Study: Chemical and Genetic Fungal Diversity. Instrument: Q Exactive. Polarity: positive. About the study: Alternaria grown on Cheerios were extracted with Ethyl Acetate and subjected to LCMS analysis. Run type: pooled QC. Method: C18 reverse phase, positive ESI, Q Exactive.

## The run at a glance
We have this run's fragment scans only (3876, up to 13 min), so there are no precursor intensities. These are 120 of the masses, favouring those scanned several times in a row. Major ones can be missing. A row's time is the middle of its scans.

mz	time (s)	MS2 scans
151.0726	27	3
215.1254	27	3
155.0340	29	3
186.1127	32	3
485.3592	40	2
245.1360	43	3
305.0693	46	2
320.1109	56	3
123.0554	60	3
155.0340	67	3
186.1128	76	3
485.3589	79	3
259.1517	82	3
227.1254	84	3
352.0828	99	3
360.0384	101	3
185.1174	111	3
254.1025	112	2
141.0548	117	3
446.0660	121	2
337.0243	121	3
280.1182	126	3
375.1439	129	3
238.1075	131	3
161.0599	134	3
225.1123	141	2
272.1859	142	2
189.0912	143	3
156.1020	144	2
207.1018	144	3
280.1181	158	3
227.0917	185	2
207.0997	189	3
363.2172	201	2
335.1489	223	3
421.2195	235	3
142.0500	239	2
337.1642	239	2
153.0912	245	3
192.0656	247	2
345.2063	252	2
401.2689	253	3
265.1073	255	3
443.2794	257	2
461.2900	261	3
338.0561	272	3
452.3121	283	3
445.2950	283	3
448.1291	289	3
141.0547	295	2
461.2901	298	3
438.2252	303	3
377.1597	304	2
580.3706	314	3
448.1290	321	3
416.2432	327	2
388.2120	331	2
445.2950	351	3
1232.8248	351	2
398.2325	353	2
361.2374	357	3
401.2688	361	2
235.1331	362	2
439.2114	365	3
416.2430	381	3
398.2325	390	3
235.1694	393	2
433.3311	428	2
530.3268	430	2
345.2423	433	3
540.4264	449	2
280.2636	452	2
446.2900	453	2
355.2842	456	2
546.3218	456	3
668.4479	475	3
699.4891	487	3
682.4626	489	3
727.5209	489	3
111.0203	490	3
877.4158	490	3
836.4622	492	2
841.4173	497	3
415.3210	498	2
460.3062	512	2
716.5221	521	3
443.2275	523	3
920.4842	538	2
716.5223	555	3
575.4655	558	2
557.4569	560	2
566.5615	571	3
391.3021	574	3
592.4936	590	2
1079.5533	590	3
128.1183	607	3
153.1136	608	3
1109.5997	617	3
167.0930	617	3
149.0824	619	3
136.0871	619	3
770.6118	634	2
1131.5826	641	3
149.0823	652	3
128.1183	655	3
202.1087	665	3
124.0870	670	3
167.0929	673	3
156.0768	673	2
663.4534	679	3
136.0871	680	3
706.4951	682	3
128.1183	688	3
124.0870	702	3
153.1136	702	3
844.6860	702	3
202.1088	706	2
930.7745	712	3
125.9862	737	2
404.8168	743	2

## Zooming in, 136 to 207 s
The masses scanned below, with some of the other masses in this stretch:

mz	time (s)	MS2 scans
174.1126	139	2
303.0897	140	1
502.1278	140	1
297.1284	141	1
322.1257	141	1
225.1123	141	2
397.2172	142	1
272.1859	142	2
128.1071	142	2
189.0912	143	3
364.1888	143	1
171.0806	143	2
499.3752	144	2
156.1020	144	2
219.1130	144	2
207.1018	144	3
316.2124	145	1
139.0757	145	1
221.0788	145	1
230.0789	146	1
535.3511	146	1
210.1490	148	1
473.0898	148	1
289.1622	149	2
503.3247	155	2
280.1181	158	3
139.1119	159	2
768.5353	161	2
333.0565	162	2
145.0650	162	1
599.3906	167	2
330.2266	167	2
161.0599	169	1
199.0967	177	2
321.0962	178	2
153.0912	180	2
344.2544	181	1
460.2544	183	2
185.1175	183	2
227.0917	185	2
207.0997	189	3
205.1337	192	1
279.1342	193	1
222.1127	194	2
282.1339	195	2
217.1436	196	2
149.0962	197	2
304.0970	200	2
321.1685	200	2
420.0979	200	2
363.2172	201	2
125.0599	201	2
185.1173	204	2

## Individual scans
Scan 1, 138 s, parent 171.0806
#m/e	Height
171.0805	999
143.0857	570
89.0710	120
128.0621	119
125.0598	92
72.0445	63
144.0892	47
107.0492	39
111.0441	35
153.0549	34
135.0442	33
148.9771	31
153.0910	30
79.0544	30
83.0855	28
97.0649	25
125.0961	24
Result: Ion C12H11O+, likely [M+H]+ of C12H10O; structure open. Confidence 0.86.
Peaks: 171.0805 C12H11O+ (precursor); 143.0857 C11H11+ (loss of CO); 128.0621 C10H8+•; 107.0492 C7H7O+ (loss of C5H4); 79.0544 C6H7+ (loss of C6H4O)

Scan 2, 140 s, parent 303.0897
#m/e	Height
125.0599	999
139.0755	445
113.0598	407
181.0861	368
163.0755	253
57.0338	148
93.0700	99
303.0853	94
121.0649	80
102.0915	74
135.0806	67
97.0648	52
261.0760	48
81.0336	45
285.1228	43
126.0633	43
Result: Small ions: 135.0806 C9H11O+, 125.0599 C7H9O2+, 121.0649 C8H9O+, 113.0598 C6H9O2+, 102.0915 C5H12NO+, 97.0648 C6H9O+, 93.0700 C7H9+, 57.0338 C3H5O+. Tentative formulas, best first: C16H16ClN2O2+ 0.47.

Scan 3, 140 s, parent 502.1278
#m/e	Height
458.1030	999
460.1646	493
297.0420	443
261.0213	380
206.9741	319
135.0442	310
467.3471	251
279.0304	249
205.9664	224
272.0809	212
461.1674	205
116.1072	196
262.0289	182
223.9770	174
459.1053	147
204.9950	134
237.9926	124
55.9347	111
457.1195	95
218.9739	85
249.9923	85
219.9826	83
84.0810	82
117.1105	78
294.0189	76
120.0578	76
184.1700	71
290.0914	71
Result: Likely iron adduct ion: FeC16H34N2O10S+. Confidence 0.56.

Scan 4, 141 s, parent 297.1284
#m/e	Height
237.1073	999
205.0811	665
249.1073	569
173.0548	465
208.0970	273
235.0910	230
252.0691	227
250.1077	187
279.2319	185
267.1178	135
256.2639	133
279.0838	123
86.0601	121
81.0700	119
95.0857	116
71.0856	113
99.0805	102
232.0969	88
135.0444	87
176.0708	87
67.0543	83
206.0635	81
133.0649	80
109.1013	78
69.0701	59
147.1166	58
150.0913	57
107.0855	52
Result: Best ion formula, uncertain: C9H18N6NaO4+. This scan alone may not settle the call. Confidence 0.72.
Peaks: 267.1178 C8H16N6NaO3+ (loss of CH2O); 249.1073 C8H14N6NaO2+ (loss of CH4O2); 237.1073 C7H14N6NaO2+ (loss of C2H4O2); 235.0910 C7H12N6NaO2+ (loss of C2H6O2); 205.0811 C6H10N6NaO+ (loss of C3H8O3); 86.0601 C4H8NO+; 71.0856 C5H11+; 69.0701 C5H9+; 67.0543 C5H7+
Chance of each structure for C9H18N6O4 [M+Na]+: COCN(CO)c1nc(N)nc(N(CO)COC)n1 (in silico), p=0.08; COCN(COC)c1nc(N)nc(N(CO)CO)n1, p=0.05; COCNc1nc(NCOC)nc(N(CO)CO)n1, p=0.04; other, p=0.83

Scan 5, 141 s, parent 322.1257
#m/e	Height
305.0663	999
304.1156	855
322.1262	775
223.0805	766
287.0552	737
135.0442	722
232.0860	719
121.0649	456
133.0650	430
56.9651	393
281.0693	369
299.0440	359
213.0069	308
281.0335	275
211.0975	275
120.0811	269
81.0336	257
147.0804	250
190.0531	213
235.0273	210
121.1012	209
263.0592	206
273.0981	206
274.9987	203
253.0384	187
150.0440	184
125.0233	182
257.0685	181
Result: Best ion formula, uncertain: C14H21NNaO6+. This scan alone may not settle the call.

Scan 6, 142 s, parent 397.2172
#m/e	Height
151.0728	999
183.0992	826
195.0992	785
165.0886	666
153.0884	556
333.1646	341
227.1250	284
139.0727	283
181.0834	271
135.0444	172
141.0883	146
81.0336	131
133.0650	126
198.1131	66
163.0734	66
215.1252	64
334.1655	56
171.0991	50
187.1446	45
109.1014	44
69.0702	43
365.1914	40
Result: Small ions: 81.0336 C5H5O+.

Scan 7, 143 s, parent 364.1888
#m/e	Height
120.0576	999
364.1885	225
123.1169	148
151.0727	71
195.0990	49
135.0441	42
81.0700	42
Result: Ion C17H31ClNO5+, likely [M+H]+ of C17H30ClNO5; structure open. Confidence 0.79.
Peaks: 364.1885 C17H31ClNO5+ (precursor); 135.0441 C8H7O2+; 123.1169 C9H15+; 120.0576 C5H11ClN+; 81.0700 C6H9+
Chance of each structure for C17H30ClNO5 [M+H]+: CC1(C)CC(OC(=O)CCC(=O)OCCO)CC(C)(C)N1CCCl (in silico), p=0.18; other, p=0.82

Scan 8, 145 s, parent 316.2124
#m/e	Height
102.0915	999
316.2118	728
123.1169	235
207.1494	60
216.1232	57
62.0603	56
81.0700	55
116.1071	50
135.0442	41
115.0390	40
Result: Ion C16H30NO5+, likely [M+H]+ of C16H29NO5; structure open. Confidence 0.89. Class: Fatty Acyls.
Peaks: 316.2118 C16H30NO5+ (precursor); 216.1232 C10H18NO4+ (loss of C6H12O); 135.0442 C8H7O2+; 123.1169 C9H15+ (loss of C7H15NO5); 116.1071 C6H14NO+; 115.0390 C5H7O3+; 102.0915 C5H12NO+; 81.0700 C6H9+; 62.0603 C2H8NO+
Chance of each structure for C16H29NO5 [M+H]+: COC(=O)CCC(=O)OCCN1C(C)(C)CC(O)CC1(C)C, p=0.11; CC1(C)CC(OC(=O)CCCC(=O)O)CC(C)(C)N1CCO (in silico), p=0.03; COC(=O)CCC(=O)OC1CC(C)(C)N(CCO)C(C)(C)C1 (in silico), p=0.03; other, p=0.83

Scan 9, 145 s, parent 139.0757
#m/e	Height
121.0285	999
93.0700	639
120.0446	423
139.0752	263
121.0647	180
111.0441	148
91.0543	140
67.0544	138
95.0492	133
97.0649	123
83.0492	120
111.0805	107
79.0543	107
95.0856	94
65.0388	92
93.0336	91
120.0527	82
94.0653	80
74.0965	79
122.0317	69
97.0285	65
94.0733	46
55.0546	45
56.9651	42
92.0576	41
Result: Composition C8H11O2+; not identified further. Confidence 1.00.
Peaks: 139.0752 C8H11O2+ (precursor); 121.0647 C8H9O+ (loss of H2O); 111.0805 C7H11O+ (loss of CO); 111.0441 C6H7O2+ (loss of C2H4); 97.0649 C6H9O+ (loss of C2H2O); 97.0285 C5H5O2+ (loss of C3H6); 95.0856 C7H11+ (loss of CO2); 95.0492 C6H7O+ (loss of C2H4O); 93.0700 C7H9+ (loss of CH2O2); 93.0336 C6H5O+ (loss of C2H6O); 91.0543 C7H7+ (loss of CH4O2); 83.0492 C5H7O+ (loss of C3H4O); 79.0543 C6H7+ (loss of C2H4O2); 67.0544 C5H7+ (loss of C3H4O2); 65.0388 C5H5+ (loss of C3H6O2); 55.0546 C4H7+ (loss of C4H4O2)

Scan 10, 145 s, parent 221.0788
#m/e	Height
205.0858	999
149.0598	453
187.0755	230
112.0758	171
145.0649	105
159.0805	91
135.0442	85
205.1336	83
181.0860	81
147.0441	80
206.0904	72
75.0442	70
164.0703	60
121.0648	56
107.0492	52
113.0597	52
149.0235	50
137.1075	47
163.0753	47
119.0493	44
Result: Best ion formula, uncertain: C10H14NaO4+. This scan alone may not settle the call. Much of the strong signal is not assigned to this ion.

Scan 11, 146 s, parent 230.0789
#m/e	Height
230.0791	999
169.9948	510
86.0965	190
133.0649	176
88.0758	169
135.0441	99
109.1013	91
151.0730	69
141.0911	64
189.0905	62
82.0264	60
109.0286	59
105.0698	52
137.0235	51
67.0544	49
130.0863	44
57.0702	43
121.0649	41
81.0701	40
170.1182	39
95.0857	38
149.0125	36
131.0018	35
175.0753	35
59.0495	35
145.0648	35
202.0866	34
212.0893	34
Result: Best ion formula, uncertain: C11H13NNaO3+.

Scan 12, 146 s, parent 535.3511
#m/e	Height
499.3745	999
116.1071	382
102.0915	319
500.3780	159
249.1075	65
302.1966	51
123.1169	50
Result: Neutral losses: HCl to 499.3745. Small ions: 116.1071 C6H14NO+, 102.0915 C5H12NO+.

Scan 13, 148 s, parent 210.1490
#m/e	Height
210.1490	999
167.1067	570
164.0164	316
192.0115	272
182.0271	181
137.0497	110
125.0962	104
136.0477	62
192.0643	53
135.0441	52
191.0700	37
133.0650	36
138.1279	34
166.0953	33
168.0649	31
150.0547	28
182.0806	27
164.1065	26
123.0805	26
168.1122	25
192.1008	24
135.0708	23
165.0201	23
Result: Best ion formula, uncertain: C12H20NO2+.

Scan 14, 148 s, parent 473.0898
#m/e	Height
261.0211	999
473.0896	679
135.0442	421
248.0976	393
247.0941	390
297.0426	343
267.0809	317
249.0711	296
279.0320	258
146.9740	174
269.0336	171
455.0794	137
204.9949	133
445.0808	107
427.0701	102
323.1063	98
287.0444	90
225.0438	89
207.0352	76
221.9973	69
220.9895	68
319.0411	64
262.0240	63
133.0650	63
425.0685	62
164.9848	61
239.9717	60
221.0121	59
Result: Likely calcium adduct ion: CaC17H25N2O9S+. Confidence 0.55.

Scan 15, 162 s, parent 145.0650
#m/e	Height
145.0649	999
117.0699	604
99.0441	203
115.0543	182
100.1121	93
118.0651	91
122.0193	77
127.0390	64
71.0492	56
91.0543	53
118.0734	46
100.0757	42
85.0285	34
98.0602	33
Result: Composition C10H9O+; not identified further. Confidence 1.00.
Peaks: 145.0649 C10H9O+ (precursor); 117.0699 C9H9+ (loss of CO); 115.0543 C9H7+ (loss of CH2O); 91.0543 C7H7+ (loss of C3H2O)

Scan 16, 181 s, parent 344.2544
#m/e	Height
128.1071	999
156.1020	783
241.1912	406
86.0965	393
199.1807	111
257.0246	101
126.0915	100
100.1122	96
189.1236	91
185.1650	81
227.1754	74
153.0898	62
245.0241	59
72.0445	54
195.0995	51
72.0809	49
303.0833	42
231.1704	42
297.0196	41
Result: Ion C17H34N3O4+, likely [M+H]+ of C17H33N3O4; structure open. Confidence 0.97.
Peaks: 241.1912 C13H25N2O2+ (loss of C4H9NO2); 231.1704 C11H23N2O3+ (loss of C6H11NO); 227.1754 C12H23N2O2+ (loss of C5H11NO2); 199.1807 C11H23N2O+ (loss of C6H11NO3); 189.1236 C8H17N2O3+ (loss of C9H17NO); 185.1650 C10H21N2O+ (loss of C7H13NO3); 156.1020 C8H14NO2+ (loss of C9H20N2O2); 128.1071 C7H14NO+; 126.0915 C7H12NO+; 100.1122 C6H14N+; 86.0965 C5H12N+; 72.0809 C4H10N+; 72.0445 C3H6NO+

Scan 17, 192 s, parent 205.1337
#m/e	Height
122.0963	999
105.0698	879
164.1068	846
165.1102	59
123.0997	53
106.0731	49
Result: Composition C12H17N2O+; not identified further. Confidence 1.00.
Peaks: 164.1068 C10H14NO+ (loss of C2H3N); 122.0963 C8H12N+ (loss of C4H5NO); 105.0698 C8H9+ (loss of C4H8N2O)

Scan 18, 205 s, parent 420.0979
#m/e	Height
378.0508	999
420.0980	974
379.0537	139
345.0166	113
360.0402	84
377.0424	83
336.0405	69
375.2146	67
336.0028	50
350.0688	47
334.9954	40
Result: Neutral losses: C3H6 to 378.0508.

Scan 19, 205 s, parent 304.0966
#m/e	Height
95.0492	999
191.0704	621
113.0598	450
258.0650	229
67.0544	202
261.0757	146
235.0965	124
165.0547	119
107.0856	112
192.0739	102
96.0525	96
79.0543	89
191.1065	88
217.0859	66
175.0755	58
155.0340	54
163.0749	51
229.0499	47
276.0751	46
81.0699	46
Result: Small ions: 155.0340 C7H7O4+, 113.0598 C6H9O2+, 107.0856 C8H11+, 95.0492 C6H7O+, 79.0543 C6H7+, 67.0544 C5H7+. Tentative formulas, best first: C19H14NO3+ 0.41.

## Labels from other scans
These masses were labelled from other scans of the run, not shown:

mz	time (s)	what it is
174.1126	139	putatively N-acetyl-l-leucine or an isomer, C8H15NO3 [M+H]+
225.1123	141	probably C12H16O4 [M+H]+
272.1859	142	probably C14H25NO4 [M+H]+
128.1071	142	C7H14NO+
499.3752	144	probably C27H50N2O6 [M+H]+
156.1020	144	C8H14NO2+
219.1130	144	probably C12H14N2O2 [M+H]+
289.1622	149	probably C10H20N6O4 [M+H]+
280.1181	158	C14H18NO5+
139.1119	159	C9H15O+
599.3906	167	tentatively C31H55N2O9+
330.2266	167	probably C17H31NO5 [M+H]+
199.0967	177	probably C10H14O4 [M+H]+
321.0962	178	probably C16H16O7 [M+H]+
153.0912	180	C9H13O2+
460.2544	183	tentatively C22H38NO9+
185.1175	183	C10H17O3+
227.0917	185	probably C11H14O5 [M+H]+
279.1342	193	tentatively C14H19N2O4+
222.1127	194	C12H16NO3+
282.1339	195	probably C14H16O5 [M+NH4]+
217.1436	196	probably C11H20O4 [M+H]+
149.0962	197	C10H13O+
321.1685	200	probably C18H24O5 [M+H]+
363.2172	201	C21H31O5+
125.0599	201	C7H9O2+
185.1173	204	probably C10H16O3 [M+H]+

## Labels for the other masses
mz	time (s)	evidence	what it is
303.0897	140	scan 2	unknown
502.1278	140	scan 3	probably an iron adduct ion
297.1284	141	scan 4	tentatively C9H18N6NaO4+
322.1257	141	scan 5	tentatively C14H21NNaO6+
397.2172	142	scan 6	unknown
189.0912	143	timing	probably [M+H-2H2O]+ of the molecule that gives 225.1123 (C12H16O4)
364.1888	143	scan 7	probably C17H30ClNO5 [M+H]+
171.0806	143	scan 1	probably C12H10O [M+H]+
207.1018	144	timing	probably [M+H-H2O]+ of the molecule that gives 225.1123 (C12H16O4)
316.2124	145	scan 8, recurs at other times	probably C16H29NO5 [M+H]+ (perhaps background, or a peak's tail)
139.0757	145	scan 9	C8H11O2+
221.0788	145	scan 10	tentatively C10H14NaO4+ (the spectrum may be mixed)
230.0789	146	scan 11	tentatively C11H13NNaO3+
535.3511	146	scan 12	unknown
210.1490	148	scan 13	tentatively C12H20NO2+
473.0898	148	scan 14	probably a calcium adduct ion
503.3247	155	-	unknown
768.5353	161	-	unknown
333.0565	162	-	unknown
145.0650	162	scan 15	C10H9O+
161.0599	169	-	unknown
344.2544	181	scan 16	probably C17H33N3O4 [M+H]+
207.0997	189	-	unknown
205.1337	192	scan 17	C12H17N2O+
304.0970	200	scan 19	unknown
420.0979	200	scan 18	unknown

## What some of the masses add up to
- At 141 s, 3 masses probably come from one molecule, C12H16O4: 225.1123 [M+H]+, 207.1018 [M+H-H2O]+ and 189.0912 [M+H-2H2O]+.